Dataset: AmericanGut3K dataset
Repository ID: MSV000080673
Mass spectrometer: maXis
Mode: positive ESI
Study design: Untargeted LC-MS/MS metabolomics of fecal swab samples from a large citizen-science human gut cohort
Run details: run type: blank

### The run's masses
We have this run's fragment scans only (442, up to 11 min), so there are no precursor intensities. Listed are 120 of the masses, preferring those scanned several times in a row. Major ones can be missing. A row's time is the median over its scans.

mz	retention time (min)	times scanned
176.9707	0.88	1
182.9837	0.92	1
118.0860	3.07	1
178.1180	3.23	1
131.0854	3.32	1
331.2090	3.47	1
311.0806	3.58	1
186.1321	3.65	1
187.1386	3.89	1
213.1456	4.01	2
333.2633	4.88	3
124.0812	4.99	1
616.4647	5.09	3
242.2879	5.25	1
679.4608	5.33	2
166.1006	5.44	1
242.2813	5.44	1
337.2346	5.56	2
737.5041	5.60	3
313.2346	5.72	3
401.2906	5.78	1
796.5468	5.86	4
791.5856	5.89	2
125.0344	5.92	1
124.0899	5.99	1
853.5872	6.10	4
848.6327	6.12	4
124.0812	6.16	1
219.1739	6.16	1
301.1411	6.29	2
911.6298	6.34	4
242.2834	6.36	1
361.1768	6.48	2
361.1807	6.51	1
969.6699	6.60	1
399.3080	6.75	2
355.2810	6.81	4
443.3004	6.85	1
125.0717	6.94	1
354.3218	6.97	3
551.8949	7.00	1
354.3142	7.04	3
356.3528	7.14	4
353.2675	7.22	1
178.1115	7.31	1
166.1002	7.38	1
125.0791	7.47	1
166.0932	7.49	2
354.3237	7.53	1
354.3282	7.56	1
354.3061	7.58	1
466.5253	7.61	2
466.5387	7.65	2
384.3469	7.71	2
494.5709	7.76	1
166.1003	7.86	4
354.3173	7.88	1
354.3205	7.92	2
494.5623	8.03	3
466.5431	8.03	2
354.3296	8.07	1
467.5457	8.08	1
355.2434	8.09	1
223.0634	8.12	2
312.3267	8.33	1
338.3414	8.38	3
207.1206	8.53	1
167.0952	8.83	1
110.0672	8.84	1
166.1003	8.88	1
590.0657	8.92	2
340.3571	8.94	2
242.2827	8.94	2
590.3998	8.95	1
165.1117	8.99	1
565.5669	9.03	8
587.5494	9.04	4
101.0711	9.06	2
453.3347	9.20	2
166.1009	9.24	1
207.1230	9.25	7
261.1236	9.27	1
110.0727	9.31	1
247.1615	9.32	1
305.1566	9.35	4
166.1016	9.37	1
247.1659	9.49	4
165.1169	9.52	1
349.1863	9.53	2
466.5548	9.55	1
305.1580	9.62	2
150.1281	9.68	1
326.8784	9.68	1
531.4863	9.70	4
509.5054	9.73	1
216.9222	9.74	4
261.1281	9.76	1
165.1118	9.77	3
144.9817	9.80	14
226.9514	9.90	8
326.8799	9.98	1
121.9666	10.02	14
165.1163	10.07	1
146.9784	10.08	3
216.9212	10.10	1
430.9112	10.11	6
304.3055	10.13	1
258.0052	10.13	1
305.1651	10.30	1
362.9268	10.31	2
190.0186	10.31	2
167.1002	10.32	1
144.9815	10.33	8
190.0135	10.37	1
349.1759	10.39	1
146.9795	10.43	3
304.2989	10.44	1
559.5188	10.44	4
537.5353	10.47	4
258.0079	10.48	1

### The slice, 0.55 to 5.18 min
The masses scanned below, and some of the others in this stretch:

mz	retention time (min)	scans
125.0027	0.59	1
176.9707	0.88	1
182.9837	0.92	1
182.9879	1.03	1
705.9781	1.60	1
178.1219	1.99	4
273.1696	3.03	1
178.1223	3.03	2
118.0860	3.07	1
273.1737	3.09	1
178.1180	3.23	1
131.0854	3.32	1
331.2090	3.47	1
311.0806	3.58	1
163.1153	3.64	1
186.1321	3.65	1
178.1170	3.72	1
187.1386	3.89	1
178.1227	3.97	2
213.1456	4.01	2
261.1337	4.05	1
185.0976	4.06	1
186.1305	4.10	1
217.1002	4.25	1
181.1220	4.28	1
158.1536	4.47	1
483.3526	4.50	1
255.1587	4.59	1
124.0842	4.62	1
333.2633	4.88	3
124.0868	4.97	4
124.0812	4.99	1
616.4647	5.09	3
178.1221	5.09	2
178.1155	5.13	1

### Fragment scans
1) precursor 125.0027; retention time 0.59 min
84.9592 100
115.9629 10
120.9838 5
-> Likely inorganic or metal-containing ion. A better scan would help confirm this. Estimated probability 0.65.

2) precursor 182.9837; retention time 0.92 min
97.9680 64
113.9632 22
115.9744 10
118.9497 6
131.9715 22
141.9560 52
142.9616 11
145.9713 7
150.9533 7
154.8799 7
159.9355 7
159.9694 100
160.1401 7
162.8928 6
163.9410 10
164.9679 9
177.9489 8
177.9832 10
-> Likely inorganic or metal-containing ion. Estimated probability 0.80.

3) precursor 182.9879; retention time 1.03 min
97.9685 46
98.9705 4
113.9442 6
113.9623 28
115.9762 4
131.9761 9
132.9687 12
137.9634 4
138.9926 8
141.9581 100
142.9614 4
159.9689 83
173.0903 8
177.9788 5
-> Likely inorganic or metal-containing ion. Estimated probability 0.80.

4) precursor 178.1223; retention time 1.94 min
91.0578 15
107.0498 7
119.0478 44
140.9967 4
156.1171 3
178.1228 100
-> Composition C11H16NO+; not identified further. A better scan would help confirm this.

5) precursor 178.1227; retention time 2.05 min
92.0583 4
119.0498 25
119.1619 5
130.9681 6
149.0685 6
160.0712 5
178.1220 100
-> Ion formula probably C11H16NO+.

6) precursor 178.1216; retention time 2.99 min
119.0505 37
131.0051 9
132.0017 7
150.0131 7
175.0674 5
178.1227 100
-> Composition C11H16NO+; not identified further. A better scan would help confirm this.

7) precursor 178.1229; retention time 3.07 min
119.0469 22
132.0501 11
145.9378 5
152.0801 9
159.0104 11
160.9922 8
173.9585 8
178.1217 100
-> Composition C11H16NO+; not identified further. A better scan would help confirm this.

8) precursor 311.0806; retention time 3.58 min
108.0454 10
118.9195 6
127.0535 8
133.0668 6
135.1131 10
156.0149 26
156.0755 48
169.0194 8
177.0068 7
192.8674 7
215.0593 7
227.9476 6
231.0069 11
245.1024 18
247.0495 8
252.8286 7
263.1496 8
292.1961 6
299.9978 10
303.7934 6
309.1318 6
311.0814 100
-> Tentatively Sulfadimethoxine, COc1cc(NS(=O)(=O)c2ccc(N)cc2)nc(OC)n1 (C12H14N4O4S, [M+H]+).

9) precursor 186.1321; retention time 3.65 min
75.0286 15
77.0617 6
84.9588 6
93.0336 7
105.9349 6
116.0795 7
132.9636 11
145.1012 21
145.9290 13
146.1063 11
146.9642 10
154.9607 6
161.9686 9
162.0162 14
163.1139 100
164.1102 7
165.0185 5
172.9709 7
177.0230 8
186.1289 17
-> No confident formula. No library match.

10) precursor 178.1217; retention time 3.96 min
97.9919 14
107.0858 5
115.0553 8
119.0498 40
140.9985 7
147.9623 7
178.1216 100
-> Ion formula probably C11H16NO+. Estimated probability 0.64.
Peak assignments:
107.0858 C8H11+ (C3H5NO lost)
119.0498 C8H7O+ (C3H9N lost)
178.1216 C11H16NO+ precursor

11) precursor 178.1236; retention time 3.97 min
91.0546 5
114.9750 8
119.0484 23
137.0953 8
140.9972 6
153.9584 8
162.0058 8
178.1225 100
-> Composition C11H16NO+; not identified further. A better scan would help confirm this. Estimated probability 0.93.
Peak assignments:
91.0546 C7H7+ (C4H9NO lost)
119.0484 C8H7O+ (C3H9N lost)
137.0953 C9H13O+ (C2H3N lost)
178.1225 C11H16NO+ precursor

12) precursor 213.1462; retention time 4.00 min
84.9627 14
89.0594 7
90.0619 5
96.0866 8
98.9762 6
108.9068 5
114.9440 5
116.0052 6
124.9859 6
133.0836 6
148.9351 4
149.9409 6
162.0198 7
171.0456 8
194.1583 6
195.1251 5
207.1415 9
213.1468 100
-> Composition C10H22NaO3+; not identified further. This ion alone may not settle the call.

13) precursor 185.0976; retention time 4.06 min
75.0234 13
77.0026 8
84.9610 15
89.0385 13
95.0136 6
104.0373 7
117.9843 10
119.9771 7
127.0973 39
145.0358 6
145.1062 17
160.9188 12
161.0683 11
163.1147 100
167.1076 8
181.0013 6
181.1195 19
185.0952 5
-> Ion formula probably C8H18NaOS+. This ion alone may not settle the call. Much of the strong signal is not assigned to this ion.

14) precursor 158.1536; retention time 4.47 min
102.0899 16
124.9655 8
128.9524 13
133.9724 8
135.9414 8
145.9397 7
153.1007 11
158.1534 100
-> Ion formula probably C9H20NO+.

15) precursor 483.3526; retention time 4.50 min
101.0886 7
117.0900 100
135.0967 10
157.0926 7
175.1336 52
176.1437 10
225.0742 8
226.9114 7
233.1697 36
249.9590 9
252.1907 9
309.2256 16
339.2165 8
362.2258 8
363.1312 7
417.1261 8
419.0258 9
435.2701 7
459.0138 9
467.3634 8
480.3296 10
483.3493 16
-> [M+H]+ of C24H50O9, probably PPG (8), CC(O)COC(C)COC(C)COC(C)COC(C)COC(C)COC(C)COC(C)CO. Estimated probability 0.83. Likely class: Organooxygen compounds.
Ranked candidates for C24H50O9 [M+H]+:
PPG (8), CC(O)COC(C)COC(C)COC(C)COC(C)COC(C)COC(C)COC(C)CO (0.83)
CC(O)COC(C)COC(C)COC(C)COCC(C)OCC(C)OCC(C)OCC(C)O (0.06)
none of these (0.11)
Peak assignments:
117.0900 C6H13O2+
175.1336 C9H19O3+
309.2256 C15H33O6+
483.3493 C24H51O9+ precursor

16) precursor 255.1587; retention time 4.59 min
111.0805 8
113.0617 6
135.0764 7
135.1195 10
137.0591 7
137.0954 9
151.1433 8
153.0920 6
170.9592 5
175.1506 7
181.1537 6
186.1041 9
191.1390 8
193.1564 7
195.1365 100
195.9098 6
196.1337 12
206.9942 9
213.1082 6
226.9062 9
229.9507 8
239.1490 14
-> C14H23O4+; most likely C14H22O4 as [M+H]+. No structure assigned. A better scan would help confirm this. Estimated probability 0.74.
Peak assignments:
111.0805 C7H11O+
137.0591 C8H9O2+
137.0954 C9H13O+
195.1365 C12H19O2+ (C2H4O2 lost)

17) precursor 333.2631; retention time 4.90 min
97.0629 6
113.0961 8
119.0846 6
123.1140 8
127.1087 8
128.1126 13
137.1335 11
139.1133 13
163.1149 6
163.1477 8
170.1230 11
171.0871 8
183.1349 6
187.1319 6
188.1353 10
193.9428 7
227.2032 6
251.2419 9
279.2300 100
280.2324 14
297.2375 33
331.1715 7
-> C18H37O5+; most likely C18H36O5 as [M+H]+. No structure assigned. Estimated probability 0.81. Likely class: Fatty Acyls.
Ranked candidates for C18H36O5 [M+H]+:
9,10,13-trihydroxystearic acid, CCCCCC(O)CCC(O)C(O)CCCCCCCC(=O)O (0.06)
9,10,12-trihydroxyoctadecanoic acid, CCCCCCC(O)CC(O)C(O)CCCCCCCC(=O)O (0.04)
Isophloionolic acid, O=C(O)CCCCCCCC(O)C(O)CCCCCCCCO (0.04)
none of these (0.86)
Peak assignments:
113.0961 C7H13O+
119.0846 C9H11+
163.1477 C12H19+
187.1319 C10H19O3+
279.2300 C18H31O2+ (3 H2O lost)

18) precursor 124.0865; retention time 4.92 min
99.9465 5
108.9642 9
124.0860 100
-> Ion formula probably C6H10N3+. A better scan would help confirm this.

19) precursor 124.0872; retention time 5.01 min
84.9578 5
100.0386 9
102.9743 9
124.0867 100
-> Ion formula probably C6H10N3+.

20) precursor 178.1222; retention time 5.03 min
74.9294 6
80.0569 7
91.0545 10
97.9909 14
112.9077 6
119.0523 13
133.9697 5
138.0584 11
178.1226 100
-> Composition C11H16NO+; not identified further.

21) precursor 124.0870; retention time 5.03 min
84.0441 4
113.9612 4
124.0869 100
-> Ion formula probably C6H10N3+. A better scan would help confirm this.

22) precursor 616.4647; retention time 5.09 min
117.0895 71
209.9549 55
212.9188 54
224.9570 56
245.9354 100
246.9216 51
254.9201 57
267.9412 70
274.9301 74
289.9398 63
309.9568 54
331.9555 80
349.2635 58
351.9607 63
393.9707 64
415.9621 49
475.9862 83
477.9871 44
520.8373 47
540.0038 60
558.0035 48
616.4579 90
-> Ion formula probably C30H66NO11+. A better scan would help confirm this. Much of the strong signal is not assigned to this ion.

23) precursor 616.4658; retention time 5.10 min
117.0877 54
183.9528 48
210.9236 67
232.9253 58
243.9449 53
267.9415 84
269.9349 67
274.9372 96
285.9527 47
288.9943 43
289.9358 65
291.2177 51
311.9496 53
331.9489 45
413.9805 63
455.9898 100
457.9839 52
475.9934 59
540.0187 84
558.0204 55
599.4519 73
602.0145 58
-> Ion formula probably C30H66NO11+. A better scan would help confirm this. Much of the strong signal is not assigned to this ion.

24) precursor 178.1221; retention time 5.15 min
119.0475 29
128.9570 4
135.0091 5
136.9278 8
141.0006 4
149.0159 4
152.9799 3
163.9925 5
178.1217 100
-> Composition C11H16NO+; not identified further. A better scan would help confirm this.

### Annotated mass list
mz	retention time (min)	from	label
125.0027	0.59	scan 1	probably an inorganic or metal-containing ion
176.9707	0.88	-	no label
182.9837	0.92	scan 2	probably an inorganic or metal-containing ion
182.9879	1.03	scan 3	probably an inorganic or metal-containing ion
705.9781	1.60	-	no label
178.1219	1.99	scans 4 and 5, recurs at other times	probably C11H16NO+ (perhaps background, or a peak's tail)
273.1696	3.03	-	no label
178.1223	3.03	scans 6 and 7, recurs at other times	probably C11H16NO+ (perhaps background, or a peak's tail)
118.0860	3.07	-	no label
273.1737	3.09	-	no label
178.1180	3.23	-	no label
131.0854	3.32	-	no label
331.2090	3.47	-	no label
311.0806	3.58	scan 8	tentatively Sulfadimethoxine, C12H14N4O4S [M+H]+, often an added standard
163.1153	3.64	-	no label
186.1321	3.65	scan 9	no label
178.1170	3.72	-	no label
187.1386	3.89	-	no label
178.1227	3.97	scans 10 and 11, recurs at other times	tentatively C11H16NO+ (perhaps background, or a peak's tail)
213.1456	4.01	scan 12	probably C10H22NaO3+
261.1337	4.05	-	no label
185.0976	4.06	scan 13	tentatively C8H18NaOS+ (the spectrum may be mixed)
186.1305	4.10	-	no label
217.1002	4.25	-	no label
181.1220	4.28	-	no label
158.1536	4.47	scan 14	tentatively C9H20NO+
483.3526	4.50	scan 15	likely PPG (8), C24H50O9 [M+H]+, usually a lab contaminant
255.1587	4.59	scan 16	probably C14H22O4 [M+H]+
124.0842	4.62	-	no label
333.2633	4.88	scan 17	probably C18H36O5 [M+H]+
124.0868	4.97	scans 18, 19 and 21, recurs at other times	tentatively C6H10N3+ (perhaps background, or a peak's tail)
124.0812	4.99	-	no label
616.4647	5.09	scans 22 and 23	tentatively C30H66NO11+ (the spectrum may be mixed)
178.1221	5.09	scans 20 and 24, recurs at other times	probably C11H16NO+ (perhaps background, or a peak's tail)
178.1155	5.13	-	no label